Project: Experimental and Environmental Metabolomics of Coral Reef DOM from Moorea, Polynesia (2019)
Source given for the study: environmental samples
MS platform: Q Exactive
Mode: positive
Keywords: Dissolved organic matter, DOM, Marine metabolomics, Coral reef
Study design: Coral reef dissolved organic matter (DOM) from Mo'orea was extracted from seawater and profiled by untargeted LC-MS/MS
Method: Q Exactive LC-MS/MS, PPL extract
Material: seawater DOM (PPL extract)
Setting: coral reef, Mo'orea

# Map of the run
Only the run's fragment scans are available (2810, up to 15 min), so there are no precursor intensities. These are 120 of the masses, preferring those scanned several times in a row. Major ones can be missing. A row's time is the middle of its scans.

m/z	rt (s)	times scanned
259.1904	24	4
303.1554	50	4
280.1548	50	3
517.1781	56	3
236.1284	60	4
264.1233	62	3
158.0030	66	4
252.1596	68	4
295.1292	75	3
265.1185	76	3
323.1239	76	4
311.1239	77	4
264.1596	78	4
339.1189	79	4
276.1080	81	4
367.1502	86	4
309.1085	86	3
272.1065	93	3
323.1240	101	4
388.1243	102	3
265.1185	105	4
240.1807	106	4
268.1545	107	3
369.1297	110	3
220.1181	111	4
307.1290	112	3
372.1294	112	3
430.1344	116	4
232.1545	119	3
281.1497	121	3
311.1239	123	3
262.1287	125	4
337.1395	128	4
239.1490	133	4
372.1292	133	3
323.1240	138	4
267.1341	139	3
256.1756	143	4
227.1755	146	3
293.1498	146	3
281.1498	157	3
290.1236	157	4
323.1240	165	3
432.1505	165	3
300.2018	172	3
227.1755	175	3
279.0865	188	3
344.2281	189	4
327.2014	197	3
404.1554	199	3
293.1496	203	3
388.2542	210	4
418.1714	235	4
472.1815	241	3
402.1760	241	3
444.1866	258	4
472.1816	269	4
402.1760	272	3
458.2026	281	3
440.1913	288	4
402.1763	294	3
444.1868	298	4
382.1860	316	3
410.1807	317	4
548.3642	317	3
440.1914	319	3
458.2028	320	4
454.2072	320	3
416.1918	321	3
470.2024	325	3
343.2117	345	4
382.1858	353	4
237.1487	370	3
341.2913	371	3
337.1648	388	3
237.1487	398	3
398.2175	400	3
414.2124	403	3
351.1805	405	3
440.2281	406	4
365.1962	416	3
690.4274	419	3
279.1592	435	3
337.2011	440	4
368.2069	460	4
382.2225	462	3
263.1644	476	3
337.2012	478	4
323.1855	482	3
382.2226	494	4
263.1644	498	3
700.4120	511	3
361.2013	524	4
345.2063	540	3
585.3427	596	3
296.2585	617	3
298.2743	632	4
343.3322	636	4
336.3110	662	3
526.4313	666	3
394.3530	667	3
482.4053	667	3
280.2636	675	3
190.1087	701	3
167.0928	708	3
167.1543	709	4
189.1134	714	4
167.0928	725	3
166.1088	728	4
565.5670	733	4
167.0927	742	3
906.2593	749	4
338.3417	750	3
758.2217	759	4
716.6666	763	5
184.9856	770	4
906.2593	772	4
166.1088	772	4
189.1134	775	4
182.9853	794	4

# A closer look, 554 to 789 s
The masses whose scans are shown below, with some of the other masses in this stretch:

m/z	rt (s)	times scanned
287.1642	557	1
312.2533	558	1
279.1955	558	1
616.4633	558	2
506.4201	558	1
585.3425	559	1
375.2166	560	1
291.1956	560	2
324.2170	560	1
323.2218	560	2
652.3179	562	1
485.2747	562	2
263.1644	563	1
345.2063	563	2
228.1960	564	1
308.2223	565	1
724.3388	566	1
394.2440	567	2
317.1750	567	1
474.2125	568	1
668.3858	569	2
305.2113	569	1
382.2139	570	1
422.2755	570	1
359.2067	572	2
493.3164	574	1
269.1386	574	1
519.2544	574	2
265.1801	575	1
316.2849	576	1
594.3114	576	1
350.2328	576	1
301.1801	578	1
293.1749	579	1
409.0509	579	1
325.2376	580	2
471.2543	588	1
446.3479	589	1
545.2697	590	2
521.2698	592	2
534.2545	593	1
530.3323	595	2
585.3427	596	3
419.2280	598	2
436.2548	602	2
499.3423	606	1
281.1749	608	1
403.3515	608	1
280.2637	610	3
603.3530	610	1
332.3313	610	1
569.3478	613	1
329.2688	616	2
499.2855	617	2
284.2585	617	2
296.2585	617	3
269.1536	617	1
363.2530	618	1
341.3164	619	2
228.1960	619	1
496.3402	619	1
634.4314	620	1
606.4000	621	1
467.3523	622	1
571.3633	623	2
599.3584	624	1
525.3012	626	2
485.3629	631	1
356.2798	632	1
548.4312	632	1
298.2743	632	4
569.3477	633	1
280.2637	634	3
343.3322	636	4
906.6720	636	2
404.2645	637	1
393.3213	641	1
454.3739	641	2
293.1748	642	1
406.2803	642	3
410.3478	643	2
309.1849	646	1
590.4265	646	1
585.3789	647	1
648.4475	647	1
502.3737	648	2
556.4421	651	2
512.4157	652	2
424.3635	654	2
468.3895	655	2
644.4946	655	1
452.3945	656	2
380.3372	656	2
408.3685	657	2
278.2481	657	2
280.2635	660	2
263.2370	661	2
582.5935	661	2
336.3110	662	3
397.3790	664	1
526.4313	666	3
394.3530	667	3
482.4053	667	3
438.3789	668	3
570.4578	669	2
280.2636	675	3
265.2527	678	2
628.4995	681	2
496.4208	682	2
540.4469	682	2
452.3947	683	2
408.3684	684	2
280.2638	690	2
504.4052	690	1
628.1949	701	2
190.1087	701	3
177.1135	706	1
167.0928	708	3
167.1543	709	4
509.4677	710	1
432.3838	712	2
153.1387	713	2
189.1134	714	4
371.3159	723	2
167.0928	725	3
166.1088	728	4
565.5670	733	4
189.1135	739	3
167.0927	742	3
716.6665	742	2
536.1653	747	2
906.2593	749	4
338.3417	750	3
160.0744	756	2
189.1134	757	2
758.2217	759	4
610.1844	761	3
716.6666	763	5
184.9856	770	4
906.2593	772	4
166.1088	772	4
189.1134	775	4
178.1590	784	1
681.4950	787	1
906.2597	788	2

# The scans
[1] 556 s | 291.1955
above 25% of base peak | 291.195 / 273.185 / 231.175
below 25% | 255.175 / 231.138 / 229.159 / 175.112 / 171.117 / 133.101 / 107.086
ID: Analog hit: parthenolide | C=C1C(=O)OC2C1CCC(C)=CCCC1(C)OC21 | [M+H]+ | delta +42.0470 | +C3H6. Formula C18H26O3, [M+H]+. The link is tentative.
Fragment ions: 107.086 C8H11+; 133.101 C10H13+; 171.117 C13H15+; 175.112 C12H15O+; 231.138 C15H19O2+ (loss of C3H8O); 231.175 C16H23O+ (loss of C2H4O2); 255.175 C18H23O+ (loss of 2 H2O); 273.185 C18H25O2+ (loss of H2O); 291.195 C18H27O3+ precursor

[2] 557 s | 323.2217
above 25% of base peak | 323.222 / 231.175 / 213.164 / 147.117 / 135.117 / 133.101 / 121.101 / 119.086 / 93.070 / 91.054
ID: The ion is C19H31O4+. Estimated probability 1.00.
Fragment ions: 91.054 C7H7+; 93.070 C7H9+; 119.086 C9H11+; 121.101 C9H13+; 133.101 C10H13+; 135.117 C10H15+; 147.117 C11H15+; 213.164 C16H21+; 231.175 C16H23O+ (loss of C3H8O3); 323.222 C19H31O4+ precursor

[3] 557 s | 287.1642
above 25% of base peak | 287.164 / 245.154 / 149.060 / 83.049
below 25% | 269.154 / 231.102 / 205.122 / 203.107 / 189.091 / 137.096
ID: The ion is C18H23O3+. Estimated probability 1.00.
Fragment ions: 83.049 C5H7O+; 137.096 C9H13O+; 149.060 C9H9O2+; 189.091 C12H13O2+ (loss of C6H10O); 203.107 C13H15O2+ (loss of C5H8O); 205.122 C13H17O2+ (loss of C5H6O); 231.102 C14H15O3+ (loss of C4H8); 245.154 C16H21O2+ (loss of C2H2O); 269.154 C18H21O2+ (loss of H2O); 287.164 C18H23O3+ precursor

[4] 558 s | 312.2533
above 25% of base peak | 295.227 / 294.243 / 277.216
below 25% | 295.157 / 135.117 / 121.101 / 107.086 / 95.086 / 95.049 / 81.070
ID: The ion is C18H34NO3+. Estimated probability 1.00.
Fragment ions: 81.070 C6H9+; 95.049 C6H7O+; 95.086 C7H11+; 107.086 C8H11+; 121.101 C9H13+; 135.117 C10H15+; 277.216 C18H29O2+ (loss of H2O + NH3); 294.243 C18H32NO2+ (loss of H2O); 295.227 C18H31O3+ (loss of NH3)

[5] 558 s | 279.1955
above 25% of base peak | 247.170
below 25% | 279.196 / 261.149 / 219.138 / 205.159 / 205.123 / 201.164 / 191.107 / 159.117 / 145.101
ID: Level 3: related to the [M+H]+ ion of Methyl jasmonate, CCC=CCC1C(=O)CCC1CC(=O)OC, with +C4H6 (+54.0470 Da). That gives C17H26O3 ([M+H]+). The formula is firmer than the structure.
Fragment ions: 145.101 C11H13+; 159.117 C12H15+; 191.107 C12H15O2+ (loss of C5H12O); 201.164 C15H21+ (loss of C2H6O3); 205.123 C13H17O2+ (loss of C4H10O); 205.159 C14H21O+ (loss of C3H6O2); 219.138 C14H19O2+ (loss of C3H8O); 247.170 C16H23O2+ (loss of CH4O); 279.196 C17H27O3+ precursor

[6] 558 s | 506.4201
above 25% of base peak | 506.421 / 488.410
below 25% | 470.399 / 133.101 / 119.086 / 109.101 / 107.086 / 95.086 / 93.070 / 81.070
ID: The ion is C31H56NO4+. Estimated probability 0.90.
Fragment ions: 81.070 C6H9+; 93.070 C7H9+; 95.086 C7H11+; 107.086 C8H11+; 109.101 C8H13+; 119.086 C9H11+; 133.101 C10H13+; 470.399 C31H52NO2+ (loss of 2 H2O); 488.410 C31H54NO3+ (loss of H2O); 506.421 C31H56NO4+ precursor

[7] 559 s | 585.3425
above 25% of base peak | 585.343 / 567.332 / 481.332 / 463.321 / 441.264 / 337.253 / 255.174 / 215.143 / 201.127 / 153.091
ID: The ion is C34H49O8+. Estimated probability 1.00.
Fragment ions: 153.091 C9H13O2+; 201.127 C14H17O+; 215.143 C15H19O+; 255.174 C18H23O+; 337.253 C24H33O+; 441.264 C27H37O5+; 463.321 C31H43O3+; 481.332 C31H45O4+; 567.332 C34H47O7+ (loss of H2O); 585.343 C34H49O8+ precursor

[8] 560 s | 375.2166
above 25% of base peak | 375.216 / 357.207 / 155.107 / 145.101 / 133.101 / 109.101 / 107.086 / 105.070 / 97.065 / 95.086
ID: The ion is C22H31O5+. Estimated probability 0.98.
Fragment ions: 95.086 C7H11+; 97.065 C6H9O+; 105.070 C8H9+; 107.086 C8H11+; 109.101 C8H13+; 133.101 C10H13+; 145.101 C11H13+; 155.107 C9H15O2+; 357.207 C22H29O4+ (loss of H2O); 375.216 C22H31O5+ precursor
Possible structures (probability): Akaeolide, CCCC1C(=O)C2CCC3(C)CC(C)C(O3)C(O)C=C(C)C(=O)CC1OC2=O as [M+H-H2O]+: 0.19; CC(=CCCC1=CCOC1=O)CC=CC1(C)CCC(C2(C)CCC(=O)O2)O1 as [M+H]+: 0.09; C=C1C=CC(C(C)C(=C)C)OC(=O)CC2(O)OC(CC(=C)C2C)C2OC2C1 as [M+H]+: 0.05; other: 0.67

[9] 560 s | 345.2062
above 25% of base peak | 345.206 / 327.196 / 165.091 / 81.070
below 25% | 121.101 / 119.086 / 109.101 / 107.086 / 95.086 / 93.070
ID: The ion is C21H29O4+. Estimated probability 1.00.
Fragment ions: 81.070 C6H9+; 93.070 C7H9+; 95.086 C7H11+; 107.086 C8H11+; 109.101 C8H13+; 119.086 C9H11+; 121.101 C9H13+; 165.091 C10H13O2+; 327.196 C21H27O3+ (loss of H2O); 345.206 C21H29O4+ precursor

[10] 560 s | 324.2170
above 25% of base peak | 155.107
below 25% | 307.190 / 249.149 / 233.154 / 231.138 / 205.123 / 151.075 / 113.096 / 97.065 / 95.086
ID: The ion is C18H30NO4+. Estimated probability 1.00.
Fragment ions: 95.086 C7H11+; 97.065 C6H9O+; 113.096 C7H13O+; 151.075 C9H11O2+; 155.107 C9H15O2+; 205.123 C13H17O2+; 231.138 C15H19O2+; 233.154 C15H21O2+ (loss of C3H9NO2); 249.149 C15H21O3+ (loss of C3H9NO); 307.190 C18H27O4+ (loss of NH3)

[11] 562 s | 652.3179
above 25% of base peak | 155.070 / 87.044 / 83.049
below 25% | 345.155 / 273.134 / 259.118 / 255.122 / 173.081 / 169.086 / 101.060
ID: Likely formula C29H46O15 ([M+NH4]+, ion C29H50NO15+). Estimated probability 0.99.
Fragment ions: 83.049 C5H7O+; 87.044 C4H7O2+; 101.060 C5H9O2+; 155.070 C8H11O3+; 169.086 C9H13O3+; 173.081 C8H13O4+; 255.122 C13H19O5+; 259.118 C12H19O6+; 273.134 C13H21O6+; 345.155 C16H25O8+

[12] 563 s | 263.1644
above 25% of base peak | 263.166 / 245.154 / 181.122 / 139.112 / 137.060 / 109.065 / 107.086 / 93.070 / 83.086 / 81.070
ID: The ion is C16H23O3+. Estimated probability 1.00.
Fragment ions: 81.070 C6H9+; 83.086 C6H11+; 93.070 C7H9+; 107.086 C8H11+; 109.065 C7H9O+; 137.060 C8H9O2+; 139.112 C9H15O+; 181.122 C11H17O2+ (loss of C5H6O); 245.154 C16H21O2+ (loss of H2O); 263.166 C16H23O3+ precursor

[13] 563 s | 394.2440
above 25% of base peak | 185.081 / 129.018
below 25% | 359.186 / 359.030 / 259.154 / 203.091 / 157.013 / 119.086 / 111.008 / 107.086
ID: Likely formula C18H32O8 ([M+NH4]+, ion C18H36NO8+). Estimated probability 0.92.
Fragment ions: 107.086 C8H11+; 111.008 C5H3O3+; 119.086 C9H11+; 129.018 C5H5O4+; 157.013 C6H5O5+; 185.081 C9H13O4+; 203.091 C9H15O5+; 259.154 C13H23O5+

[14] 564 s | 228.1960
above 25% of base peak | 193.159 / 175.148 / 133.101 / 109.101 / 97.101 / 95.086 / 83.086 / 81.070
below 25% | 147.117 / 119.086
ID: The ion is C13H26NO2+. Estimated probability 1.00.
Fragment ions: 81.070 C6H9+; 83.086 C6H11+; 95.086 C7H11+; 97.101 C7H13+; 109.101 C8H13+; 119.086 C9H11+; 133.101 C10H13+; 147.117 C11H15+; 175.148 C13H19+ (loss of 2 H2O + NH3); 193.159 C13H21O+ (loss of H2O + NH3)

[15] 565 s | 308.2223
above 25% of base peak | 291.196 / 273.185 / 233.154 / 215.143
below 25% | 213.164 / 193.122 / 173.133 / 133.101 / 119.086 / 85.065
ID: Appears at about the same time as scan 1, and together they fit one molecule, C18H26O3, as [M+H]+ there and [M+NH4]+ here. That would make the ion C18H30NO3+.
Fragment ions: 85.065 C5H9O+; 119.086 C9H11+; 133.101 C10H13+; 173.133 C13H17+; 193.122 C12H17O2+; 213.164 C16H21+; 215.143 C15H19O+; 233.154 C15H21O2+ (loss of C3H9NO); 273.185 C18H25O2+ (loss of H2O + NH3); 291.196 C18H27O3+ (loss of NH3)

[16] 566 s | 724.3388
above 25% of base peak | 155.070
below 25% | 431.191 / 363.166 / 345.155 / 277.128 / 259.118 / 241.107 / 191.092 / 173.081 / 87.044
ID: Likely formula C32H50O17 ([M+NH4]+, ion C32H54NO17+). Estimated probability 1.00. Class: Carboxylic acids and derivatives.
Fragment ions: 87.044 C4H7O2+; 155.070 C8H11O3+; 173.081 C8H13O4+; 191.092 C8H15O5+; 241.107 C12H17O5+; 259.118 C12H19O6+; 277.128 C12H21O7+; 345.155 C16H25O8+
Possible structures for C32H50O17 [M+NH4]+ (probability): CC(O)CC(=O)OC(C)CC(=O)OC(C)CC(=O)OC(C)CC(=O)OC(C)CC(=O)OC(C)CC(=O)OC(C)CC(=O)OC(C)CC(=O)O (in silico): 0.24; other: 0.76

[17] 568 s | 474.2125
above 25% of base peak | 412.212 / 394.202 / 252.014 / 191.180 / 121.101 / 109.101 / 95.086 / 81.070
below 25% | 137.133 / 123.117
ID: The ion is C25H32NO8+. Estimated probability 1.00. Class: Naphthopyrans.
Fragment ions: 81.070 C6H9+; 95.086 C7H11+; 109.101 C8H13+; 121.101 C9H13+; 123.117 C9H15+; 137.133 C10H17+; 191.180 C14H23+; 252.014 C10H6NO7+; 394.202 C24H28NO4+ (loss of CH4O4); 412.212 C24H30NO5+ (loss of CH2O3)

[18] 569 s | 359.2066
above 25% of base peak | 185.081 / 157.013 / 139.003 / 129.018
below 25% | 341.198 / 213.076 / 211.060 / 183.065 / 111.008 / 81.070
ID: Likely formula C18H30O7 ([M+H]+, ion C18H31O7+). Estimated probability 0.91. Class: Carboxylic acids and derivatives.
Fragment ions: 81.070 C6H9+; 111.008 C5H3O3+; 129.018 C5H5O4+; 157.013 C6H5O5+; 183.065 C9H11O4+; 185.081 C9H13O4+; 213.076 C10H13O5+

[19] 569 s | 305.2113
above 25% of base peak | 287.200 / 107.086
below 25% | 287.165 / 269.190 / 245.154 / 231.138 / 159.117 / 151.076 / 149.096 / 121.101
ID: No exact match. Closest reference: parthenolide, C=C1C(=O)OC2C1CCC(C)=CCCC1(C)OC21 ([M+H]+ 249.1485), shifted by +56.0626 (+C4H8). Likely C19H28O3, observed as [M+H]+. The formula is firmer than the structure.
Fragment ions: 107.086 C8H11+; 121.101 C9H13+; 151.076 C9H11O2+; 159.117 C12H15+; 231.138 C15H19O2+ (loss of C4H10O); 245.154 C16H21O2+ (loss of C3H8O); 269.190 C19H25O+ (loss of 2 H2O); 287.200 C19H27O2+ (loss of H2O)

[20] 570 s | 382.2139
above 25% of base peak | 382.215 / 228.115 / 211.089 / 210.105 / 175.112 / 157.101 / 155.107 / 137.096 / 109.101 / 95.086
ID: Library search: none. Formula candidates: C20H33NO4P+ 0.88. The first would be C20H32NO4P as [M+H]+. If C20H33NO4P+: fragment formulas: 175.112 C12H15O+, 157.101 C12H13+, 137.096 C9H13O+, 109.101 C8H13+, 95.086 C7H11+.

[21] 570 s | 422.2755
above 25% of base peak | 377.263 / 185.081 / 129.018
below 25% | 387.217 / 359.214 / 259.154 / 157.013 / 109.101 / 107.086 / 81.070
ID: Likely formula C20H36O8 ([M+NH4]+, ion C20H40NO8+). Estimated probability 0.97.
Fragment ions: 81.070 C6H9+; 107.086 C8H11+; 109.101 C8H13+; 129.018 C5H5O4+; 157.013 C6H5O5+; 185.081 C9H13O4+; 259.154 C13H23O5+

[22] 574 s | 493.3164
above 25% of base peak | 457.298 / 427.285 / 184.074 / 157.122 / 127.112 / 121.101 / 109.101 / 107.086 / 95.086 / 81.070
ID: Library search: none. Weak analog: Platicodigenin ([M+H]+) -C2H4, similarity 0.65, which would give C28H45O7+. Formula candidates: C28H45O7+ 0.84. If C28H45O7+: fragment formulas: 427.285 C27H39O4+, 157.122 C9H17O2+, 127.112 C8H15O+, 121.101 C9H13+, 109.101 C8H13+, 107.086 C8H11+, 95.086 C7H11+, 81.070 C6H9+.

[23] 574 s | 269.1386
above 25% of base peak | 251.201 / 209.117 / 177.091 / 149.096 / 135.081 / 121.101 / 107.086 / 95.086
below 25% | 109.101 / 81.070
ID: The ion is C14H21O5+. Estimated probability 1.00.
Fragment ions: 81.070 C6H9+; 95.086 C7H11+; 107.086 C8H11+; 109.101 C8H13+; 121.101 C9H13+; 135.081 C9H11O+; 149.096 C10H13O+; 177.091 C11H13O2+ (loss of C3H8O3); 209.117 C12H17O3+ (loss of C2H4O2)

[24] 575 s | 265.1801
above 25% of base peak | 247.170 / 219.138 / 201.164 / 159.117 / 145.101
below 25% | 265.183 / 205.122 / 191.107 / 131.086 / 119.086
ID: Likely formula C16H24O3 ([M+H]+, ion C16H25O3+). Estimated probability 0.89.
Fragment ions: 119.086 C9H11+; 131.086 C10H11+; 145.101 C11H13+; 159.117 C12H15+; 191.107 C12H15O2+ (loss of C4H10O); 201.164 C15H21+ (loss of CH2O2 + H2O); 205.122 C13H17O2+ (loss of C3H8O); 219.138 C14H19O2+ (loss of C2H6O); 247.170 C16H23O2+ (loss of H2O); 265.183 C16H25O3+ precursor

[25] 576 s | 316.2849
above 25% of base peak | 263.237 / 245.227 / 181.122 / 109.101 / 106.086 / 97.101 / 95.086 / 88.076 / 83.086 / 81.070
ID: The ion is C18H38NO3+. Estimated probability 0.99.
Fragment ions: 81.070 C6H9+; 83.086 C6H11+; 95.086 C7H11+; 97.101 C7H13+; 109.101 C8H13+; 245.227 C18H29+; 263.237 C18H31O+ (loss of 2 H2O + NH3)

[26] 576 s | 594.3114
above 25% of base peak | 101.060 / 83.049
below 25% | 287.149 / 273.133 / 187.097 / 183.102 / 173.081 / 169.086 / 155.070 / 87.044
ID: Likely formula C27H44O13 ([M+NH4]+, ion C27H48NO13+). Estimated probability 0.98.
Fragment ions: 83.049 C5H7O+; 87.044 C4H7O2+; 101.060 C5H9O2+; 155.070 C8H11O3+; 169.086 C9H13O3+; 173.081 C8H13O4+; 183.102 C10H15O3+; 187.097 C9H15O4+; 273.133 C13H21O6+

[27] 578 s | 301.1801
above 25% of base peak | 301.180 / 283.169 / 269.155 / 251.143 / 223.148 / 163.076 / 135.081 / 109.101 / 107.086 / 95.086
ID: The ion is C19H25O3+. Estimated probability 1.00.
Fragment ions: 95.086 C7H11+; 107.086 C8H11+; 109.101 C8H13+; 135.081 C9H11O+; 163.076 C10H11O2+; 223.148 C17H19+ (loss of C2H6O3); 251.143 C18H19O+; 269.155 C18H21O2+ (loss of CH4O); 283.169 C19H23O2+ (loss of H2O); 301.180 C19H25O3+ precursor

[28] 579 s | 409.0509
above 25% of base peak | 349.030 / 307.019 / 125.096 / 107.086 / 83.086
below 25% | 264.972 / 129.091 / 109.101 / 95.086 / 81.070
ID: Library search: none. Formula candidates: C12H19NaO12P+ 0.26; C19H18ClO6S+ 0.09. Precursor loses C2H4O2 to 349.030. By mass alone: 129.091 C7H13O2+, 125.096 C8H13O+, 109.101 C8H13+, 107.086 C8H11+, 95.086 C7H11+, 83.086 C6H11+, 81.070 C6H9+.

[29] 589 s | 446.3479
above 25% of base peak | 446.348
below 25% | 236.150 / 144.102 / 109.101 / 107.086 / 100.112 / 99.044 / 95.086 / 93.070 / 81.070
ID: Level 3: LDGTS 14:0 | C24H47NO6 | [M+H]+.
Fragment ions: 81.070 C6H9+; 93.070 C7H9+; 95.086 C7H11+; 99.044 C5H7O2+; 100.112 C6H14N+; 107.086 C8H11+; 109.101 C8H13+; 144.102 C7H14NO2+; 236.150 C10H22NO5+; 446.348 C24H48NO6+ precursor

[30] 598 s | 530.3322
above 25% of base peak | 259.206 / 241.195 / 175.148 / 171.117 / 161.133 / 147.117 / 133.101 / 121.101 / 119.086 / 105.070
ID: Level 3: related to the [M+NH4]+ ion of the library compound, C=C1C(OC2OC(CO)C(O)C(O)C2O)CC2C(C)(C)C(O)CCC2(C)C1CCC(C)=CCO, with +CO (+27.9949 Da). Likely C27H44O9, observed as [M+NH4]+. The scaffold is a hypothesis.
Fragment ions: 105.070 C8H9+; 119.086 C9H11+; 121.101 C9H13+; 133.101 C10H13+; 147.117 C11H15+; 161.133 C12H17+; 171.117 C13H15+; 175.148 C13H19+; 241.195 C18H25+

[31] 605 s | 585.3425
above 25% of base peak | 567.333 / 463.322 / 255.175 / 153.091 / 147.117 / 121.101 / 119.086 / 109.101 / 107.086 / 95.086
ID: The ion is C34H49O8+. Estimated probability 1.00.
Fragment ions: 95.086 C7H11+; 107.086 C8H11+; 109.101 C8H13+; 119.086 C9H11+; 121.101 C9H13+; 147.117 C11H15+; 153.091 C9H13O2+; 255.175 C18H23O+; 463.322 C31H43O3+; 567.333 C34H47O7+ (loss of H2O)

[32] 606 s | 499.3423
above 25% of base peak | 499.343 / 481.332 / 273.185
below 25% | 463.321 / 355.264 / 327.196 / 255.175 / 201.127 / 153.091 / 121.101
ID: The ion is C31H47O5+. Estimated probability 1.00.
Fragment ions: 121.101 C9H13+; 153.091 C9H13O2+; 201.127 C14H17O+; 255.175 C18H23O+; 273.185 C18H25O2+; 327.196 C21H27O3+; 355.264 C24H35O2+; 463.321 C31H43O3+ (loss of 2 H2O); 481.332 C31H45O4+ (loss of H2O); 499.343 C31H47O5+ precursor

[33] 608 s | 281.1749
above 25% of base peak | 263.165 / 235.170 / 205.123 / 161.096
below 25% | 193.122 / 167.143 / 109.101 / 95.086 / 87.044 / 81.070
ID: Level 3: related to the [M+H]+ ion of Valerenic acid, CC(=CC1CCC(C)C2CCC(C)=C12)C(=O)O, with +CH2O2 (+46.0055 Da). So [M+H]+ of C16H24O4. The formula is firmer than the structure.
Fragment ions: 81.070 C6H9+; 87.044 C4H7O2+; 95.086 C7H11+; 109.101 C8H13+; 161.096 C11H13O+; 193.122 C12H17O2+ (loss of C4H8O2); 205.123 C13H17O2+ (loss of C3H8O2); 235.170 C15H23O2+ (loss of CH2O2); 263.165 C16H23O3+ (loss of H2O)

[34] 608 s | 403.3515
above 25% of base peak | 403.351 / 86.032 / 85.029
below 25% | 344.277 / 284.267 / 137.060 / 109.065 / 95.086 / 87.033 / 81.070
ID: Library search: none. No formula scored well. By mass alone: 137.060 C8H9O2+, 109.065 C7H9O+, 95.086 C7H11+, 85.029 C4H5O2+, 81.070 C6H9+.

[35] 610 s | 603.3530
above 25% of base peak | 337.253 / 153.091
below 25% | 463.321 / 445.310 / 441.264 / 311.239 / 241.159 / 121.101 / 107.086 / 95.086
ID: The ion is C34H51O9+. Estimated probability 0.99.
Fragment ions: 95.086 C7H11+; 107.086 C8H11+; 121.101 C9H13+; 153.091 C9H13O2+; 241.159 C17H21O+; 337.253 C24H33O+; 441.264 C27H37O5+; 445.310 C31H41O2+; 463.321 C31H43O3+

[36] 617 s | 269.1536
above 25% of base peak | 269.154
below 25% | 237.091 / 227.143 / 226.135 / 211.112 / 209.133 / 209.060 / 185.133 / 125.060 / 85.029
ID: The ion is C18H21O2+. Estimated probability 0.97.
Fragment ions: 85.029 C4H5O2+; 125.060 C7H9O2+; 185.133 C14H17+ (loss of C4H4O2); 209.133 C16H17+ (loss of C2H4O2); 211.112 C15H15O+ (loss of C3H6O); 226.135 C16H18O+•; 227.143 C16H19O+ (loss of C2H2O); 269.154 C18H21O2+ precursor

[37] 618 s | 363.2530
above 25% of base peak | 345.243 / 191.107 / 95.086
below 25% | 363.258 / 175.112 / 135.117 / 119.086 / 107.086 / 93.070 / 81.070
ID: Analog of 6-Oxocativic acid (CC1=CC(=O)C2C(C)(C)CCCC2(C)C1CCC(C)CC(=O)O); mass difference +42.0106, +C2H2O. That gives C22H34O4 ([M+H]+). Treat the relationship as a lead only.
Fragment ions: 81.070 C6H9+; 93.070 C7H9+; 95.086 C7H11+; 107.086 C8H11+; 119.086 C9H11+; 135.117 C10H15+; 175.112 C12H15O+; 191.107 C12H15O2+; 345.243 C22H33O3+ (loss of H2O)

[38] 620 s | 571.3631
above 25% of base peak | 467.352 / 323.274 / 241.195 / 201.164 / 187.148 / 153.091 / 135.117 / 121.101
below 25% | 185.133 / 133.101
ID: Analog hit: a known compound | C=C(CCC(C)C1CCC2(C)C3=C(CC(O)C12C)C1(C)CCC(OC(=O)CC(=O)O)C(C)(C)C1CC3)C(C)C(=O)O | [M+H-H2O]+ | delta +15.9949 | +O. That gives C34H51O7+. Suggests an extra oxygen (hydroxylated or oxidized form). Treat the relationship as a lead only.
Fragment ions: 121.101 C9H13+; 133.101 C10H13+; 135.117 C10H15+; 153.091 C9H13O2+; 185.133 C14H17+; 187.148 C14H19+; 201.164 C15H21+; 241.195 C18H25+; 467.352 C31H47O3+

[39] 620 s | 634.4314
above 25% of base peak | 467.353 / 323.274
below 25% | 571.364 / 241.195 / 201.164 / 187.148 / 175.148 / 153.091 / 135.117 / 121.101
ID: Likely formula C36H56O8 ([M+NH4]+, ion C36H60NO8+). Estimated probability 0.98.
Fragment ions: 121.101 C9H13+; 135.117 C10H15+; 153.091 C9H13O2+; 175.148 C13H19+; 187.148 C14H19+; 201.164 C15H21+; 241.195 C18H25+; 323.274 C24H35+; 467.353 C31H47O3+; 571.364 C34H51O7+

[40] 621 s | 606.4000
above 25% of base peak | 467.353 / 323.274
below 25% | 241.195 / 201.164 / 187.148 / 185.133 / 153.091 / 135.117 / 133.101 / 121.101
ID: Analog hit: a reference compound | C=C(CCC(C)C1CCC2(C)C3=C(CC(O)C12C)C1(C)CCC(OC(=O)CC(=O)O)C(C)(C)C1CC3)C(C)C(=O)O | [M+NH4]+ | delta +15.9949 | +O. That gives C34H52O8 ([M+NH4]+). The scaffold is a hypothesis.
Fragment ions: 121.101 C9H13+; 133.101 C10H13+; 135.117 C10H15+; 185.133 C14H17+; 187.148 C14H19+; 201.164 C15H21+; 241.195 C18H25+; 467.353 C31H47O3+

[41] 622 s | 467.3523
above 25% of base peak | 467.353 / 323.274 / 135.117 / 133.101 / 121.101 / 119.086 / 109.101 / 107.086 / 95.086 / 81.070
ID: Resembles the [M+H-H2O]+ spectrum of enoxolone (CC1(C(=O)O)CCC2(C)CCC3(C)C(=CC(=O)C4C5(C)CCC(O)C(C)(C)C5CCC43C)C2C1, m/z 453.3363); the precursor differs by +CH2. Ion formula C31H47O3+. The scaffold is a hypothesis.
Fragment ions: 81.070 C6H9+; 95.086 C7H11+; 107.086 C8H11+; 109.101 C8H13+; 119.086 C9H11+; 121.101 C9H13+; 133.101 C10H13+; 135.117 C10H15+; 467.353 C31H47O3+ precursor

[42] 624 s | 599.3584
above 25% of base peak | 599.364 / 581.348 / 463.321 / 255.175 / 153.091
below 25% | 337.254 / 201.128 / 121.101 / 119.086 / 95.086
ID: Likely formula C35H50O8 ([M+H]+, ion C35H51O8+). Estimated probability 0.86.
Fragment ions: 95.086 C7H11+; 119.086 C9H11+; 121.101 C9H13+; 153.091 C9H13O2+; 201.128 C14H17O+; 255.175 C18H23O+; 463.321 C31H43O3+; 581.348 C35H49O7+ (loss of H2O); 599.364 C35H51O8+ precursor

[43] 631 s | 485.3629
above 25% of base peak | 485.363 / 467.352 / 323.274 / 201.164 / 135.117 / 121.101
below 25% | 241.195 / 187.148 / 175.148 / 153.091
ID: The ion is C31H49O4+. Estimated probability 1.00.
Fragment ions: 121.101 C9H13+; 135.117 C10H15+; 153.091 C9H13O2+; 175.148 C13H19+; 187.148 C14H19+; 201.164 C15H21+; 241.195 C18H25+; 323.274 C24H35+; 467.352 C31H47O3+ (loss of H2O); 485.363 C31H49O4+ precursor

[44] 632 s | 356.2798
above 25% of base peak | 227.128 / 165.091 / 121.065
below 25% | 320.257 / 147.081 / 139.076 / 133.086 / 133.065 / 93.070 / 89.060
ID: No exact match. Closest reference: MG 18:3 ([M+NH4]+ 370.2952), shifted by -14.0157 (-CH2). Ion C20H38NO4+, neutral C20H34O4. The scaffold is a hypothesis.
Fragment ions: 93.070 C7H9+; 121.065 C8H9O+; 133.065 C9H9O+; 139.076 C8H11O2+; 147.081 C10H11O+; 165.091 C10H13O2+; 227.128 C12H19O4+

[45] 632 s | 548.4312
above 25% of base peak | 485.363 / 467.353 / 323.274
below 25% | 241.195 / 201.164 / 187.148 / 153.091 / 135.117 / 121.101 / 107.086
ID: Best ion formula, uncertain: C33H58NO5+. Estimated probability 0.84.
Fragment ions: 107.086 C8H11+; 121.101 C9H13+; 135.117 C10H15+; 153.091 C9H13O2+; 187.148 C14H19+; 201.164 C15H21+; 241.195 C18H25+; 467.353 C31H47O3+; 485.363 C31H49O4+

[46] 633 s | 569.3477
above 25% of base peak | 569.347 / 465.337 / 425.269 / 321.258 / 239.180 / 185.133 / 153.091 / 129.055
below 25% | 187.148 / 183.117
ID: The ion is C34H49O7+. Estimated probability 0.96.
Fragment ions: 129.055 C6H9O3+; 153.091 C9H13O2+; 183.117 C14H15+; 185.133 C14H17+; 187.148 C14H19+; 239.180 C18H23+; 321.258 C24H33+; 425.269 C27H37O4+; 465.337 C31H45O3+; 569.347 C34H49O7+ precursor

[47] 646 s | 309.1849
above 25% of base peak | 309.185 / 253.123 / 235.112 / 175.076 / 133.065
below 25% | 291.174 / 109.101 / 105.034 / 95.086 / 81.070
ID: Likely formula C21H24O2 ([M+H]+, ion C21H25O2+). Estimated probability 0.85.
Fragment ions: 81.070 C6H9+; 95.086 C7H11+; 105.034 C7H5O+; 109.101 C8H13+; 133.065 C9H9O+; 175.076 C11H11O2+; 235.112 C17H15O+ (loss of C4H10O); 253.123 C17H17O2+ (loss of C4H8); 291.174 C21H23O+ (loss of H2O); 309.185 C21H25O2+ precursor

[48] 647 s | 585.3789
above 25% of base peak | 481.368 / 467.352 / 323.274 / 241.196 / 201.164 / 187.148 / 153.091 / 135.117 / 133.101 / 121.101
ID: The ion is C35H53O7+. Estimated probability 1.00.
Fragment ions: 121.101 C9H13+; 133.101 C10H13+; 135.117 C10H15+; 153.091 C9H13O2+; 187.148 C14H19+; 201.164 C15H21+; 241.196 C18H25+; 323.274 C24H35+; 467.352 C31H47O3+; 481.368 C32H49O3+

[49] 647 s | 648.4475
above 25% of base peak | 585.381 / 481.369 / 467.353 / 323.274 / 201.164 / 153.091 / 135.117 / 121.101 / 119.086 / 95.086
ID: Best ion formula, uncertain: C37H62NO8+. Estimated probability 0.87.
Fragment ions: 95.086 C7H11+; 119.086 C9H11+; 121.101 C9H13+; 135.117 C10H15+; 153.091 C9H13O2+; 201.164 C15H21+; 323.274 C24H35+; 467.353 C31H47O3+; 481.369 C32H49O3+
Possible structures for C37H58O8 [M+NH4]+ (probability): CCC(C)C(=O)OC1C(O)C2(COC(C)=O)C(O)CC3(C)C(=CCC4C5(C)CCC(O)C(C)(C=O)C5CCC43C)C2CC1(C)C: 0.14; CC=C(C)C(=O)OCC1(C)C(O)CCC2(C)C1CCC1(C)C2CC=C2C3CC(C)(C)C(O)C(O)C3(COC(C)=O)C(O)CC21C: 0.13; other: 0.73

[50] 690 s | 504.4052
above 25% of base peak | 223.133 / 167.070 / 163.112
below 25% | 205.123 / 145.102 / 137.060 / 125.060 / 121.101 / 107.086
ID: The ion is C31H54NO4+. Estimated probability 0.97.
Fragment ions: 125.060 C7H9O2+; 145.102 C11H13+; 163.112 C11H15O+; 167.070 C9H11O3+; 205.123 C13H17O2+; 223.133 C13H19O3+

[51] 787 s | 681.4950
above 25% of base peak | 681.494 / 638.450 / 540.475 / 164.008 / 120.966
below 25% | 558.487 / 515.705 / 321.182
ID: Likely formula C36H71N2O6P ([M+Na]+, ion C36H71N2NaO6P+). Estimated probability 0.96.
Fragment ions: 164.008 C2H8NNaO4P+; 540.475 C34H63NNaO2+; 558.487 C34H65NNaO3+; 638.450 C34H66NNaO6P+ (loss of C2H5N); 681.494 C36H71N2NaO6P+ precursor

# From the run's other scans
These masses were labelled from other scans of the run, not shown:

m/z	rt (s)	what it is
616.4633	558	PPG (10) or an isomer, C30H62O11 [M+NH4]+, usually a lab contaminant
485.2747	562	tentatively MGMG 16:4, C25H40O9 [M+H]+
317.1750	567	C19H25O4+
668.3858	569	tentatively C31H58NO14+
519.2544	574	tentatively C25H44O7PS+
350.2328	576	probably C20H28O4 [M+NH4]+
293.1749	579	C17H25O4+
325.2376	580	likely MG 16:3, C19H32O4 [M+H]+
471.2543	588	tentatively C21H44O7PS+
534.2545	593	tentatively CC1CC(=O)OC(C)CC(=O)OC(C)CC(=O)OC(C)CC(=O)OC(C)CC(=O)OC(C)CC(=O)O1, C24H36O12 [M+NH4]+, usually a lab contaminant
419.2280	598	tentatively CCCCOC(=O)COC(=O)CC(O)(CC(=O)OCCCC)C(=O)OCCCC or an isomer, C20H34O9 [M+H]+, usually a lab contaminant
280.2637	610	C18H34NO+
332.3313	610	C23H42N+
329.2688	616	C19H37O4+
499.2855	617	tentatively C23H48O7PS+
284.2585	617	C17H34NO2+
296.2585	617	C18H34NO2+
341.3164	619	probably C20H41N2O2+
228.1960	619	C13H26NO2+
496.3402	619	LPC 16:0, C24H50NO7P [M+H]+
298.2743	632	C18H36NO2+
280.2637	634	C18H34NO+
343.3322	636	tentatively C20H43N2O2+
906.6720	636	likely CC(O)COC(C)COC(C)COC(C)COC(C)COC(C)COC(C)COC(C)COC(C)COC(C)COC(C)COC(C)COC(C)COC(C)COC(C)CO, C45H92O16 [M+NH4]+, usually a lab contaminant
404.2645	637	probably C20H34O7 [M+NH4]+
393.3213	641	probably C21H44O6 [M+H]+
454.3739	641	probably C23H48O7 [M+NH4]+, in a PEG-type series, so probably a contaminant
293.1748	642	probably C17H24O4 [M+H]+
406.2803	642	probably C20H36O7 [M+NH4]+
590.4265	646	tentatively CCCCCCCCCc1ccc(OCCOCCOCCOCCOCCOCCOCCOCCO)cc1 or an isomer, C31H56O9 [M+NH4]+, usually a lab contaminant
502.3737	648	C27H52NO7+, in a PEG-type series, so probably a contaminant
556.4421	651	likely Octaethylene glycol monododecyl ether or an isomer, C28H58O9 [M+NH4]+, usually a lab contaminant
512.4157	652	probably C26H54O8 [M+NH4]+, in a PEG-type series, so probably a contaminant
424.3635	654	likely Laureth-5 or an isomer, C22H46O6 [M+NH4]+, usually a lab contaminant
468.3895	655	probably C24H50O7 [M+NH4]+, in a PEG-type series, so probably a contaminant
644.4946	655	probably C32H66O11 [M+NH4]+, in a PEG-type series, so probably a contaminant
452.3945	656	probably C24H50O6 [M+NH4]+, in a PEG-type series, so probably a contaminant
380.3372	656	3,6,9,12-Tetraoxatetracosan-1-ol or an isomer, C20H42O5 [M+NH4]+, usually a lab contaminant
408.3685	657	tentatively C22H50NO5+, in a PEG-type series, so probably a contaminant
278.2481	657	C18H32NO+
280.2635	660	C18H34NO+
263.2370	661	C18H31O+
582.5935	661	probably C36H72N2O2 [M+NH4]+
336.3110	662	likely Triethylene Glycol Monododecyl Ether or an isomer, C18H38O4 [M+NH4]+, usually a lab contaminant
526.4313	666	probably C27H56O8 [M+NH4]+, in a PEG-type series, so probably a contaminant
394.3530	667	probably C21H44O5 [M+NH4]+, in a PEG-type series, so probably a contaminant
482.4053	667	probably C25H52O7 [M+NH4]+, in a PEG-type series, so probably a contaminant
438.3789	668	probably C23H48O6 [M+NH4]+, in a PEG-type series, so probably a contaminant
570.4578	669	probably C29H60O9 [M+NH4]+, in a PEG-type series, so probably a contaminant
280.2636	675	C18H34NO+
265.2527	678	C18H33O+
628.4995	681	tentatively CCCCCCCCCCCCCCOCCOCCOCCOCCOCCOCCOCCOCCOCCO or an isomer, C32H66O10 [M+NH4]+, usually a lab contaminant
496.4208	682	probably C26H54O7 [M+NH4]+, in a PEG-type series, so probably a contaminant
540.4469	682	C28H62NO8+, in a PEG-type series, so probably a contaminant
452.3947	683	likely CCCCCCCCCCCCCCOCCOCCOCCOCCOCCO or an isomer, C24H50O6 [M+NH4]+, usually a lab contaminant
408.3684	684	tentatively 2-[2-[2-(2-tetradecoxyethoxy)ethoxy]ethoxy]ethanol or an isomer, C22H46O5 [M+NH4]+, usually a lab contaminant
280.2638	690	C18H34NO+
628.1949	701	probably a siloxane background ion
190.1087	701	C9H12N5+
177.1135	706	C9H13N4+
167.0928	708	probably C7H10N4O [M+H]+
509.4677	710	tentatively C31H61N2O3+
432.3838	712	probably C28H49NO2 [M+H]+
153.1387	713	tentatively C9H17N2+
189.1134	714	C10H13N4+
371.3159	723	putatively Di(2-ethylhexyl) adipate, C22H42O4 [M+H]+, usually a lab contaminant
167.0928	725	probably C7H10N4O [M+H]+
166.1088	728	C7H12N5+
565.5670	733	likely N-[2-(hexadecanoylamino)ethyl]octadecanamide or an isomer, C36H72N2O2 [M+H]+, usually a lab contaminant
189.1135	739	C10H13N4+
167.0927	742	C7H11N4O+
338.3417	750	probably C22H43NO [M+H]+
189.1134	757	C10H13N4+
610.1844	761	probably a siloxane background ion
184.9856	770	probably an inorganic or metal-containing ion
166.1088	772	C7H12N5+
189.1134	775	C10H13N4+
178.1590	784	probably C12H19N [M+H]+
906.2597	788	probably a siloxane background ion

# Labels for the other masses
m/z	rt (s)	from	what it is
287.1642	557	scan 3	C18H23O3+
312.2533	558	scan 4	C18H34NO3+
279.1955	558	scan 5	probably C17H26O3 [M+H]+
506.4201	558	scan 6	C31H56NO4+
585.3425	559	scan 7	C34H49O8+
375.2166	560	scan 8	C22H31O5+
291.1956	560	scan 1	probably C18H26O3 [M+H]+
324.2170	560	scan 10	C18H30NO4+
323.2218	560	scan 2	C19H31O4+
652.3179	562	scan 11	probably C29H46O15 [M+NH4]+
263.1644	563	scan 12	C16H23O3+
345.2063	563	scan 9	C21H29O4+
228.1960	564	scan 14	C13H26NO2+
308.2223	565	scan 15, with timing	probably [M+NH4]+ of the molecule that gives 291.1956 (C18H26O3)
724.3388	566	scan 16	probably C32H50O17 [M+NH4]+
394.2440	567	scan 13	probably C18H32O8 [M+NH4]+
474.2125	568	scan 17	C25H32NO8+
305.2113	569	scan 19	probably C19H28O3 [M+H]+
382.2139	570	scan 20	unknown
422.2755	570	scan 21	probably C20H36O8 [M+NH4]+
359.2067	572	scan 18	probably C18H30O7 [M+H]+
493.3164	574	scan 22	unknown
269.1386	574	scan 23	C14H21O5+
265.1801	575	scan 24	probably C16H24O3 [M+H]+
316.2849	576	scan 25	C18H38NO3+
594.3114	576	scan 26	probably C27H44O13 [M+NH4]+
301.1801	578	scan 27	C19H25O3+
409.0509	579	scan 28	unknown
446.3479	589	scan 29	LDGTS 14:0, C24H47NO6 [M+H]+
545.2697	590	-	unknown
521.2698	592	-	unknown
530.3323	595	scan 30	probably C27H44O9 [M+NH4]+
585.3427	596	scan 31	C34H49O8+
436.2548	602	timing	probably [M+NH4]+ of the molecule that gives 419.2280 (C20H34O9), usually a lab contaminant
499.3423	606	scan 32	C31H47O5+
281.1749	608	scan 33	probably C16H24O4 [M+H]+
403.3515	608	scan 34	unknown
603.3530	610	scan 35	C34H51O9+
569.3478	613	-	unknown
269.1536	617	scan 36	C18H21O2+
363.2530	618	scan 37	probably C22H34O4 [M+H]+
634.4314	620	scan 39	probably C36H56O8 [M+NH4]+
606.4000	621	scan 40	probably C34H52O8 [M+NH4]+
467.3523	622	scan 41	C31H47O3+
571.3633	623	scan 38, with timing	probably [M+H-H2O]+ of the molecule that gives 606.4000 (C34H52O8)
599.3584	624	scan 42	probably C35H50O8 [M+H]+
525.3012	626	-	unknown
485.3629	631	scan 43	C31H49O4+
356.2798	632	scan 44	probably C20H34O4 [M+NH4]+
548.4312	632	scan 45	tentatively C33H58NO5+
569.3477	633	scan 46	C34H49O7+
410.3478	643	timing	probably [M+NH4]+ of the molecule that gives 393.3213 (C21H44O6)
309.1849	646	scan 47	probably C21H24O2 [M+H]+
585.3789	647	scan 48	C35H53O7+
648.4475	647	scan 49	tentatively C37H62NO8+
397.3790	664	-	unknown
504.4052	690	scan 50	C31H54NO4+
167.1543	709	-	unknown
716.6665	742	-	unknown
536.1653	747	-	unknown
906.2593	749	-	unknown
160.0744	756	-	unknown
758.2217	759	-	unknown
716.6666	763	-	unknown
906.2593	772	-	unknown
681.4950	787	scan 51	probably C36H71N2O6P [M+Na]+

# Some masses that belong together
- At 560 s, 2 masses probably come from one molecule, C18H26O3: 291.1956 [M+H]+ and 308.2223 [M+NH4]+.
- At 598 s, 2 masses probably come from one molecule, tentatively CCCCOC(=O)COC(=O)CC(O)(CC(=O)OCCCC)C(=O)OCCCC or an isomer (C20H34O9), usually a lab contaminant: 419.2280 [M+H]+ and 436.2548 [M+NH4]+.
- At 621 s, 2 masses probably come from one molecule, C34H52O8: 606.4000 [M+NH4]+ and 571.3633 [M+H-H2O]+.
- At 641 s, 2 masses probably come from one molecule, C21H44O6: 393.3213 [M+H]+ and 410.3478 [M+NH4]+.